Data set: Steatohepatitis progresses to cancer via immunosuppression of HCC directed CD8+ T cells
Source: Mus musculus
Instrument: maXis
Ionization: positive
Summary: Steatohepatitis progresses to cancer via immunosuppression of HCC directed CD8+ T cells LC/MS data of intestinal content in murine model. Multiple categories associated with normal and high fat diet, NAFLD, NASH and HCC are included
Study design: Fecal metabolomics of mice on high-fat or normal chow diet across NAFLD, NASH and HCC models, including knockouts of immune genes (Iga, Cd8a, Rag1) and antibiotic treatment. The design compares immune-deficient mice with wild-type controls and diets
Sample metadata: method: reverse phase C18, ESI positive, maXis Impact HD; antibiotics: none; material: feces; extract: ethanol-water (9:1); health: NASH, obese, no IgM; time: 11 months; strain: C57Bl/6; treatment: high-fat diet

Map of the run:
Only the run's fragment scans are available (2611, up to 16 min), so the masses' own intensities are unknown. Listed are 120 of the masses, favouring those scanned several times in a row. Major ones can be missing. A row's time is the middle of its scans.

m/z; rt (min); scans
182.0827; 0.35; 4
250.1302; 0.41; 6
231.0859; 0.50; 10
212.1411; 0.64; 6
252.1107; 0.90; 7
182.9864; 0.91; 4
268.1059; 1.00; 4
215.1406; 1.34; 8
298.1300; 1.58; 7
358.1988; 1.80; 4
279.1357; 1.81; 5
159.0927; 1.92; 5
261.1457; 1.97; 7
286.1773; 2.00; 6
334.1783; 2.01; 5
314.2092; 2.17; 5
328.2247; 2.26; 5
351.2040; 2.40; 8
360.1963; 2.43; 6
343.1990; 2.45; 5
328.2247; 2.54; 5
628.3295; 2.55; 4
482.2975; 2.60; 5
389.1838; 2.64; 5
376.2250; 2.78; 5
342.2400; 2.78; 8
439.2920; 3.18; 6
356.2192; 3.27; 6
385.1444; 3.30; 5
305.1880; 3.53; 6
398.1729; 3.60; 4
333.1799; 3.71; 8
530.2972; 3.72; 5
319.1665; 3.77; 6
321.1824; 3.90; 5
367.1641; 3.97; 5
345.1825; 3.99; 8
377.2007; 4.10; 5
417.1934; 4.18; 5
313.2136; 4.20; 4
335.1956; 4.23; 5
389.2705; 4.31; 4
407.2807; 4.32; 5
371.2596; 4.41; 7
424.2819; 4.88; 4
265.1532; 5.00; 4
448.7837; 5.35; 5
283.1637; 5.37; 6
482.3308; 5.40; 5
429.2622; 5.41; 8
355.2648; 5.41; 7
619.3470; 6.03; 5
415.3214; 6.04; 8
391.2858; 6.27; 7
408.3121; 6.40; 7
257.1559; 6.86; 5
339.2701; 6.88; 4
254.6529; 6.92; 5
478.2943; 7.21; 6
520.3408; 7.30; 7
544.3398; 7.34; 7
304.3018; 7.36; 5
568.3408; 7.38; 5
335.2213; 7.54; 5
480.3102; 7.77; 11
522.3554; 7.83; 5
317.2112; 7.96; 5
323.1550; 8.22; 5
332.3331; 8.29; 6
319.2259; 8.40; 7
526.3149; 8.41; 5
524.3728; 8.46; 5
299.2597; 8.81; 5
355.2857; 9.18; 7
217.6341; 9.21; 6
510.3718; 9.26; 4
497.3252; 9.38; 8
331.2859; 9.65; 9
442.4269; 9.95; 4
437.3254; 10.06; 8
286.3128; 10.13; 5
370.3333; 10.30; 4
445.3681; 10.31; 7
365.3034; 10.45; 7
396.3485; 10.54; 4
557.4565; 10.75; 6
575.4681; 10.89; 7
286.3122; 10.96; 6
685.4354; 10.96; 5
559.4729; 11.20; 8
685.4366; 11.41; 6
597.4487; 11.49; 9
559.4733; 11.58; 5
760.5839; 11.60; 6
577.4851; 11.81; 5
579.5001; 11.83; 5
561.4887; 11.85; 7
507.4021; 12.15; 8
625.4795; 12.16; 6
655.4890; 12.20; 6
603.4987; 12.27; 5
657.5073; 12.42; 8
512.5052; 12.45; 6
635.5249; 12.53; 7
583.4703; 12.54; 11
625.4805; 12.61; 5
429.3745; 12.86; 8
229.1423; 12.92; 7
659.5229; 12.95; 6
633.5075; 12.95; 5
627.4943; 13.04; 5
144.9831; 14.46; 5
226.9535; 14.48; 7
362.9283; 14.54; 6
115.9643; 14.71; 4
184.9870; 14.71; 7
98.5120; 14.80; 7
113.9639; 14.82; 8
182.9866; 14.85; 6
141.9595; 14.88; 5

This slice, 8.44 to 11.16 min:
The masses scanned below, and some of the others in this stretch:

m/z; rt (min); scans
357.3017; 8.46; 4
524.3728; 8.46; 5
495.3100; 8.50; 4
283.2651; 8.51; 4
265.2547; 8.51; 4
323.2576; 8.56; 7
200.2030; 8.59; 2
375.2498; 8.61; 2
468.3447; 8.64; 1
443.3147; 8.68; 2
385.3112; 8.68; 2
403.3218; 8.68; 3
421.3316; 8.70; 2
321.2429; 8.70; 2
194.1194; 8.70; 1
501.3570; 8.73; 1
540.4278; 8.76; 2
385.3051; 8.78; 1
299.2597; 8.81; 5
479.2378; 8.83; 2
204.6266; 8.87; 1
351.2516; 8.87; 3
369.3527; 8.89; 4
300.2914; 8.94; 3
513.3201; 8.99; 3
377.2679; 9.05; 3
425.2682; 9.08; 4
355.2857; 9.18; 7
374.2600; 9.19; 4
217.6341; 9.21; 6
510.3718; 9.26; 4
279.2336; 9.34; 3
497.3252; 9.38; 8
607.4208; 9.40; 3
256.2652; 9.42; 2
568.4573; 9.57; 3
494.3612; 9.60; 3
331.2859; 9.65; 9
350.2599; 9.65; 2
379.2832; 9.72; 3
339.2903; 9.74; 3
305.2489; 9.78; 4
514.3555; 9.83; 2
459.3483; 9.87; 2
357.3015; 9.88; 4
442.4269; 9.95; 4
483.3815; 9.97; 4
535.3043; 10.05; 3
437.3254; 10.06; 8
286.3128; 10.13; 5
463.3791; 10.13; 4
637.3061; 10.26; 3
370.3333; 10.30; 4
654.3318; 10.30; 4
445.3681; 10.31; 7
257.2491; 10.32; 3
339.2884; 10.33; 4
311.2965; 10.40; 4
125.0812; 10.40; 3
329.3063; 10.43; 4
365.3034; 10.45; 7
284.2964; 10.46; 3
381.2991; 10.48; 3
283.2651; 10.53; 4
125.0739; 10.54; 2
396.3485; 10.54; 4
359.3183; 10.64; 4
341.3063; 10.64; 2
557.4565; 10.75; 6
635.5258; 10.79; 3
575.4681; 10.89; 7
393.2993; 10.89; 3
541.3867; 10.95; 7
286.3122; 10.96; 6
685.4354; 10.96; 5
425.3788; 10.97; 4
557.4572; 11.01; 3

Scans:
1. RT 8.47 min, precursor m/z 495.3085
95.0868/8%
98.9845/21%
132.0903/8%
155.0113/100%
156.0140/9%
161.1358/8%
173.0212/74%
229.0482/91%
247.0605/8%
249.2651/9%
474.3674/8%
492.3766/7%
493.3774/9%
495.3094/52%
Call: Tentatively the lipid LPG O-18:2 (C24H47O8P, [M+H]+). Estimated probability 0.70.
Assigned peaks:
  495.3094 = C24H48O8P+ (precursor)
  173.0212 = C3H10O6P+
  155.0113 = C3H8O5P+
  98.9845 = H4O4P+
  95.0868 = C7H11+

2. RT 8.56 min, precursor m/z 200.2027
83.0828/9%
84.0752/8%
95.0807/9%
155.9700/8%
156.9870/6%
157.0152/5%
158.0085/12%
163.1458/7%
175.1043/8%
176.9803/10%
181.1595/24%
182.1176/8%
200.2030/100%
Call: Tentative composition C12H26NO+. A better scan would help confirm this.

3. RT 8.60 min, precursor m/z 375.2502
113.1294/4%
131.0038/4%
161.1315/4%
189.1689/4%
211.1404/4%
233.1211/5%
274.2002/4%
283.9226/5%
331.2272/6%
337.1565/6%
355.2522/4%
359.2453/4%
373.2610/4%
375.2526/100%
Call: Composition C21H36NaO4+; not identified further. This ion alone may not settle the call.

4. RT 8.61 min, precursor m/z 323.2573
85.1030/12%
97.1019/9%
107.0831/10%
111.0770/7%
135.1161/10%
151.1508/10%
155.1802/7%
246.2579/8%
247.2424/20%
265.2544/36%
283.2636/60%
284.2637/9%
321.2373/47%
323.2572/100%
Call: Tentative composition C20H35O3+. A better scan would help confirm this. Estimated probability 0.84.
Assigned peaks:
  323.2572 = C20H35O3+ (precursor)
  265.2544 = C18H33O+ loss of C2H2O2
  247.2424 = C18H31+ loss of C2H4O3
  155.1802 = C11H23+
  135.1161 = C10H15+
  97.1019 = C7H13+
  85.1030 = C6H13+

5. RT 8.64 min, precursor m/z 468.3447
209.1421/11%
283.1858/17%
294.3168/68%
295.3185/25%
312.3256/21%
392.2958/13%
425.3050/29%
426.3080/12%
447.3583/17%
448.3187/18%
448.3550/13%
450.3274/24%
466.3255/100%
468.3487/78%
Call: Composition C23H51NO6P+; not identified further. A better scan would help confirm this.

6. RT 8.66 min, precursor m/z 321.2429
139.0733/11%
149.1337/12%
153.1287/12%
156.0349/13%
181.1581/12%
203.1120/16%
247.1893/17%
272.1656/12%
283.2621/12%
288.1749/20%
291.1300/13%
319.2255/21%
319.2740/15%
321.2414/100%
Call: Tentative composition C20H33O3+. A better scan would help confirm this.

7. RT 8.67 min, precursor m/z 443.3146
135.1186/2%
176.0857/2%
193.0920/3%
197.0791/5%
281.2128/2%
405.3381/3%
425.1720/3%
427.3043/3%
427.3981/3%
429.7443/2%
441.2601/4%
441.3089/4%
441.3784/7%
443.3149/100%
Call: Composition C26H44NaO4+; not identified further. This ion alone may not settle the call.

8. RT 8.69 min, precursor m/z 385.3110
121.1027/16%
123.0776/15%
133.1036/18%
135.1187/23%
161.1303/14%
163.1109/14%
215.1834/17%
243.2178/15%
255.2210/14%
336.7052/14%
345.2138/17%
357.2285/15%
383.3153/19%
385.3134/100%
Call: Composition C26H41O2+; not identified further. A better scan would help confirm this. Much of the strong signal is not assigned to this ion.

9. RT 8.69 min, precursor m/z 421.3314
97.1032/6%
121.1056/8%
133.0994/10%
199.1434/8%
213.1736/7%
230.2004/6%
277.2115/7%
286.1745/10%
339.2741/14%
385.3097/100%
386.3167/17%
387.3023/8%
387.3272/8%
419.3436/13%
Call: Likely formula C26H44O4 ([M+H]+, ion C26H45O4+). Estimated probability 0.73. Class: Steroids and steroid derivatives.
Assigned peaks:
  385.3097 = C26H41O2+ loss of 2 H2O
  97.1032 = C7H13+
Chance of each structure for C26H44O4 [M+H]+:
  Obeticholic acid, CCC1C(O)C2C3CCC(C(C)CCC(=O)O)C3(C)CCC2C2(C)CCC(O)CC12, p=0.35
  CCOC(=O)CCC(C)C1CCC2C3CCC4CC(O)CCC4(C)C3CC(O)C12C, p=0.07
  CC(CC(C)C1CCC2C3C(O)C(C)C4CC(O)CCC4(C)C3CCC12C)C(=O)O, p=0.04
  CCOC(=O)CCC(C)C1CCC2C3C(O)CC4CC(O)CCC4(C)C3CCC12C, p=0.04
  CCC1C(O)C2C3CCC(C(C)CCC(=O)O)C3C(C)CC2C2(C)CCC(O)CC12, p=0.03
  none of these, p=0.47

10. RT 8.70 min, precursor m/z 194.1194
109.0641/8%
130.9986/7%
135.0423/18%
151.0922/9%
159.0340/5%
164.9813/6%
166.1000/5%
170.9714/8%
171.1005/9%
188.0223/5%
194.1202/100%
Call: Composition C11H16NO2+; not identified further. A better scan would help confirm this.

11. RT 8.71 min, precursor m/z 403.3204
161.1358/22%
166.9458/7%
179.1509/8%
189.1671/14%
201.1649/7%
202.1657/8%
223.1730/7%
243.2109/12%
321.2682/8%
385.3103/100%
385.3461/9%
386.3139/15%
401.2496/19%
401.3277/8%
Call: Elutes with scan 9, and the two masses fit one molecule, C26H44O4, as [M+H]+ there and [M+H-H2O]+ here. That would make the ion C26H43O3+.
Assigned peaks:
  385.3103 = C26H41O2+ loss of H2O
  243.2109 = C18H27+
  201.1649 = C15H21+

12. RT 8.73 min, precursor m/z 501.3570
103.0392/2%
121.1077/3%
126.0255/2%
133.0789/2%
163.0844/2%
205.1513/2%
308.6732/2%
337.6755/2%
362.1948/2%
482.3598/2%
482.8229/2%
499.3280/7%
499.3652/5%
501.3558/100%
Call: Tentative composition C29H50NaO5+. This ion alone may not settle the call.

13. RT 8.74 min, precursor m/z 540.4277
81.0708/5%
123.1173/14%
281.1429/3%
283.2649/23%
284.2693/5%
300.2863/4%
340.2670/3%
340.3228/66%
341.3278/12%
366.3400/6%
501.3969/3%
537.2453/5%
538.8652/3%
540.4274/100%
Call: Likely formula C31H57NO6 ([M+H]+, ion C31H58NO6+). Estimated probability 0.77. Class: Fatty Acyls.
Assigned peaks:
  540.4274 = C31H58NO6+ (precursor)
  366.3400 = C23H44NO2+
  340.3228 = C21H42NO2+
  283.2649 = C18H35O2+
  123.1173 = C9H15+
  81.0708 = C6H9+
Chance of each structure for C31H57NO6 [M+H]+:
  CCCCCCCCCCCCCCCC(=O)OCCN1C(C)(C)CC(OC(=O)CCC(=O)O)CC1(C)C (in silico), p=0.23
  none of these, p=0.77

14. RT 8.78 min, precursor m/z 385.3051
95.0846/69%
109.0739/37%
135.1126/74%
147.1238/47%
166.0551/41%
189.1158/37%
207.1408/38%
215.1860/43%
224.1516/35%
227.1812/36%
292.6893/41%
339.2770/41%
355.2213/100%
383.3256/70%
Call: Low-mass fragments fit 147.1238 C5H15N4O+. No confident formula. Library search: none.

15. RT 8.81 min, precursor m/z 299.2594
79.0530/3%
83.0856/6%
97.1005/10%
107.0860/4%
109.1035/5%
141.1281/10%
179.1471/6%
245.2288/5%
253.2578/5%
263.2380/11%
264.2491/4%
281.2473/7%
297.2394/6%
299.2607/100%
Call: Composition C18H35O3+; not identified further.

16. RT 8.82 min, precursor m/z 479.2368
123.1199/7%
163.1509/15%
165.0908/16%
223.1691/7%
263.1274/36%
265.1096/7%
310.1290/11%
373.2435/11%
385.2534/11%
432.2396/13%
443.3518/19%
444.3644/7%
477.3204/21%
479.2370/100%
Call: No confident formula. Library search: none.

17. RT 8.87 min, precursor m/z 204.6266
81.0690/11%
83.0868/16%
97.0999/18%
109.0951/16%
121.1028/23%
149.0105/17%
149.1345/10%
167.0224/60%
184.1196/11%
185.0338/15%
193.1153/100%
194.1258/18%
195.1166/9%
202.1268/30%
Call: No confident formula. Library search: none.

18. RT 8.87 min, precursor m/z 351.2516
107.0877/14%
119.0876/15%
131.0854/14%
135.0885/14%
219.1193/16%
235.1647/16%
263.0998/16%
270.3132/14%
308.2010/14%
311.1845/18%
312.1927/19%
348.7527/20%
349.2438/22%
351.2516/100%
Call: Composition C19H36NaO4+; not identified further. This ion alone may not settle the call. Much of the strong signal is not assigned to this ion.

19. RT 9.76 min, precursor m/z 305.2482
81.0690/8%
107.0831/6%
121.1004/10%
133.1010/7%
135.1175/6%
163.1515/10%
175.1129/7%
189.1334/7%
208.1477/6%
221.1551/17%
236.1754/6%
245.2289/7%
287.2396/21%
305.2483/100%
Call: Composition C20H33O2+; not identified further. Estimated probability 1.00.
Assigned peaks:
  305.2483 = C20H33O2+ (precursor)
  287.2396 = C20H31O+ loss of H2O
  245.2289 = C18H29+ loss of C2H4O2
  221.1551 = C14H21O2+ loss of C6H12
  175.1129 = C12H15O+
  135.1175 = C10H15+
  133.1010 = C10H13+
  121.1004 = C9H13+
  81.0690 = C6H9+

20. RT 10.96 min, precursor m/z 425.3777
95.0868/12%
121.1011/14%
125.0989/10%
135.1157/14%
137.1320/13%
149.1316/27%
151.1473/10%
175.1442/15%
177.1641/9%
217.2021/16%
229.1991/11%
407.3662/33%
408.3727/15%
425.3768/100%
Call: Composition C30H49O+; not identified further. Estimated probability 0.93.
Assigned peaks:
  425.3768 = C30H49O+ (precursor)
  407.3662 = C30H47+ loss of H2O
  177.1641 = C13H21+
  151.1473 = C11H19+
  149.1316 = C11H17+
  137.1320 = C10H17+
  135.1157 = C10H15+
  121.1011 = C9H13+
  95.0868 = C7H11+

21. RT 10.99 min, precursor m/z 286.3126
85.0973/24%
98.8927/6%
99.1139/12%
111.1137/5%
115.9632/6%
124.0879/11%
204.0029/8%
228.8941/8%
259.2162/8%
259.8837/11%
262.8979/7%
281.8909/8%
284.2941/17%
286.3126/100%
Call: Composition C18H40NO+; not identified further. A better scan would help confirm this.

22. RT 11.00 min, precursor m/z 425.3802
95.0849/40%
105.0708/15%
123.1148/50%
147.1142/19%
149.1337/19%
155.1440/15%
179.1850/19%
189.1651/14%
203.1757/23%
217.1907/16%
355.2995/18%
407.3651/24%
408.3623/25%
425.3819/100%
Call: Tentative composition C30H49O+.

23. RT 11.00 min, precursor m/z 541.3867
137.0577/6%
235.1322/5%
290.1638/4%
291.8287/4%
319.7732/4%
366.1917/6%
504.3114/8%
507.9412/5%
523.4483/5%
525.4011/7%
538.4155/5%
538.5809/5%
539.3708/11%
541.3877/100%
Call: Tentative composition C34H53O5+. A better scan would help confirm this.

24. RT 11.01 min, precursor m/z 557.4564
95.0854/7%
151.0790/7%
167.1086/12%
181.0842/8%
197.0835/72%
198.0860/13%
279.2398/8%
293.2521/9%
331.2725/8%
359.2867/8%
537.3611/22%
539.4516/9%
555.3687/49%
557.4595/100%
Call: Tentative composition C36H61O4+. A better scan would help confirm this.

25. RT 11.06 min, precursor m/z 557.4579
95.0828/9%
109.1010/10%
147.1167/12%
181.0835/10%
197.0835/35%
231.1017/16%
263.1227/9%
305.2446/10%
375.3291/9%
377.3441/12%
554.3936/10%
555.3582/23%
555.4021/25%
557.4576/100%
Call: Tentative composition C36H61O4+. A better scan would help confirm this.

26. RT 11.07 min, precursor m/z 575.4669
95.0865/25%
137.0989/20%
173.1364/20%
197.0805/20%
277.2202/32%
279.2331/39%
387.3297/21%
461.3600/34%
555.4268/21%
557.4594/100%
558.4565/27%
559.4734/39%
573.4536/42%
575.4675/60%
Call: Tentative composition C36H63O5+. A better scan would help confirm this.

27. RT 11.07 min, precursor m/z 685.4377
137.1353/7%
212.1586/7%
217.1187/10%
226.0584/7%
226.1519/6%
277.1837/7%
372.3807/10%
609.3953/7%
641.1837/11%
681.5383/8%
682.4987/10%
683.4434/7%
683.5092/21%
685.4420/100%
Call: Tentative composition C42H63NaO4P+. This ion alone may not settle the call.

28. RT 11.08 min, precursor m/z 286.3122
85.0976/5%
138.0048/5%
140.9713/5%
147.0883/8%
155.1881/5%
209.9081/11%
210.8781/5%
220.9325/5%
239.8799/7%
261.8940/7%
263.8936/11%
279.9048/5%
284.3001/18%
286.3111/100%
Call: Tentative composition C18H40NO+. A better scan would help confirm this.

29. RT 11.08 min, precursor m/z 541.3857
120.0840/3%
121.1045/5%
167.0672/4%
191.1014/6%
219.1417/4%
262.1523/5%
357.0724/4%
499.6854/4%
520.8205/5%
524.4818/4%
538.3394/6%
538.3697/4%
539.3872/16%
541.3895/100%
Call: Tentative composition C34H53O5+. A better scan would help confirm this.

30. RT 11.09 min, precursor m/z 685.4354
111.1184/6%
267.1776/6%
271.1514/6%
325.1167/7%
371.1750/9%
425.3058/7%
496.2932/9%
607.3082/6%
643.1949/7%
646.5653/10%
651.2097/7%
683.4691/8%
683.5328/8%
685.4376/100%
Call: Tentative composition C42H63NaO4P+. This ion alone may not settle the call.

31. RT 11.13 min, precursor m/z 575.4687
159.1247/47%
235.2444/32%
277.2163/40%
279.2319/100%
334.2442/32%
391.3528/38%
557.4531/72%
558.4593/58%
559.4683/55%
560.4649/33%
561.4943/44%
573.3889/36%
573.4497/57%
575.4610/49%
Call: Tentative composition C36H63O5+. A better scan would help confirm this.

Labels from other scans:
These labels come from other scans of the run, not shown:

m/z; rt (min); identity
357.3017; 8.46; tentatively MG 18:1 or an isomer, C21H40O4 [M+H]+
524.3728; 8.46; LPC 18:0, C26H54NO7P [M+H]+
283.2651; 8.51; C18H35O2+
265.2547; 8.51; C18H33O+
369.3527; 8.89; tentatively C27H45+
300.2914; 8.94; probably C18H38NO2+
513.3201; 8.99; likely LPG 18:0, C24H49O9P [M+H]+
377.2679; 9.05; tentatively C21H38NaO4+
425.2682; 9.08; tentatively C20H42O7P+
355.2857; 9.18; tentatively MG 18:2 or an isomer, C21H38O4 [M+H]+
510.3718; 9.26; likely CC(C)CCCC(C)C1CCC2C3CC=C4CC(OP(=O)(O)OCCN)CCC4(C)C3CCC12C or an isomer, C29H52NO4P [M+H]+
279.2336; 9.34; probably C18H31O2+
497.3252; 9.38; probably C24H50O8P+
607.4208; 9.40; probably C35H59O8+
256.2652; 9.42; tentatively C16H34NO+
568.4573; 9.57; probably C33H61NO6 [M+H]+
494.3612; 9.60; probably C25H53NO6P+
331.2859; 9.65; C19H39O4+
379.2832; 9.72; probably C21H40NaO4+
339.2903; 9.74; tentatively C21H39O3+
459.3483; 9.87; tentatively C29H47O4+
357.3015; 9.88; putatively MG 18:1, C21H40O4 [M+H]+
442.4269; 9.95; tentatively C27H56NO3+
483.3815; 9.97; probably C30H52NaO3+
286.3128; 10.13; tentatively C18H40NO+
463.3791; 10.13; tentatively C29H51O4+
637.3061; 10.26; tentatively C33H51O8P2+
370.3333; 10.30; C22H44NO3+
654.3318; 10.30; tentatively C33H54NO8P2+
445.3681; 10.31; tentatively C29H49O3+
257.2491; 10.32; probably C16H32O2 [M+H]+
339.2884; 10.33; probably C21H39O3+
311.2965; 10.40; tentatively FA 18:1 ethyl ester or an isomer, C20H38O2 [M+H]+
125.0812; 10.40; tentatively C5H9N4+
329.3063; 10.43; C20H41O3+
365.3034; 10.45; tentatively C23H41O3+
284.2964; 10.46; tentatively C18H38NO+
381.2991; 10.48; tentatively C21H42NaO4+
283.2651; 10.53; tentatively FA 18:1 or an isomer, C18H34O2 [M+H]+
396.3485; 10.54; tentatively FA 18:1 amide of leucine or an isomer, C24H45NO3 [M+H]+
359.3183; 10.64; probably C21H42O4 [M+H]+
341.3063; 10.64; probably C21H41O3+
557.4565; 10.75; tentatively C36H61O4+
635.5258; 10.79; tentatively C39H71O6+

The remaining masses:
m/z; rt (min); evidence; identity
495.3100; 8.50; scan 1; tentatively LPG O-18:2, C24H47O8P [M+H]+
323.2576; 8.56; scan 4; tentatively C20H35O3+
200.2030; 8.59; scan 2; tentatively C12H26NO+
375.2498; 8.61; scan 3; probably C21H36NaO4+
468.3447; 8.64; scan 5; probably C23H51NO6P+
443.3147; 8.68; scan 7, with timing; probably [M+Na]+ of the molecule that gives 421.3316 (C26H44O4)
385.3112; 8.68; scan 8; probably C26H41O2+ (the spectrum may be mixed)
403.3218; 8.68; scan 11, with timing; probably [M+H-H2O]+ of the molecule that gives 421.3316 (C26H44O4)
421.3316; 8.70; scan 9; probably C26H44O4 [M+H]+
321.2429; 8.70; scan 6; tentatively C20H33O3+
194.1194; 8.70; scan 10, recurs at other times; probably C11H16NO2+ (perhaps background, or a peak's tail)
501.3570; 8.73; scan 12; tentatively C29H50NaO5+
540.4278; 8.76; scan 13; probably C31H57NO6 [M+H]+
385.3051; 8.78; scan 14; unassigned
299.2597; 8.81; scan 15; probably C18H35O3+
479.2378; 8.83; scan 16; unassigned
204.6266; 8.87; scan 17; unassigned
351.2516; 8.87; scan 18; probably C19H36NaO4+ (the spectrum may be mixed)
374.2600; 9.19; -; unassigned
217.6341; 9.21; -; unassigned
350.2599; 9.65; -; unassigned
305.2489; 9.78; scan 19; C20H33O2+
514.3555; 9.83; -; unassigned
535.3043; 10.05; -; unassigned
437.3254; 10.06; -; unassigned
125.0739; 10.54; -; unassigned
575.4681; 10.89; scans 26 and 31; tentatively C36H63O5+
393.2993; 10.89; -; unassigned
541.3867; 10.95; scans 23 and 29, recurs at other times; tentatively C34H53O5+ (perhaps background, or a peak's tail)
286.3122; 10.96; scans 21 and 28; probably C18H40NO+
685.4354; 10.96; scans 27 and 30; tentatively C42H63NaO4P+
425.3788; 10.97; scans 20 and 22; C30H49O+
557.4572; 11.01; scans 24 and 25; tentatively C36H61O4+

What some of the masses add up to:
- At 8.70 min, 3 masses probably come from one molecule, C26H44O4: 421.3316 [M+H]+, 443.3147 [M+Na]+ and 403.3218 [M+H-H2O]+.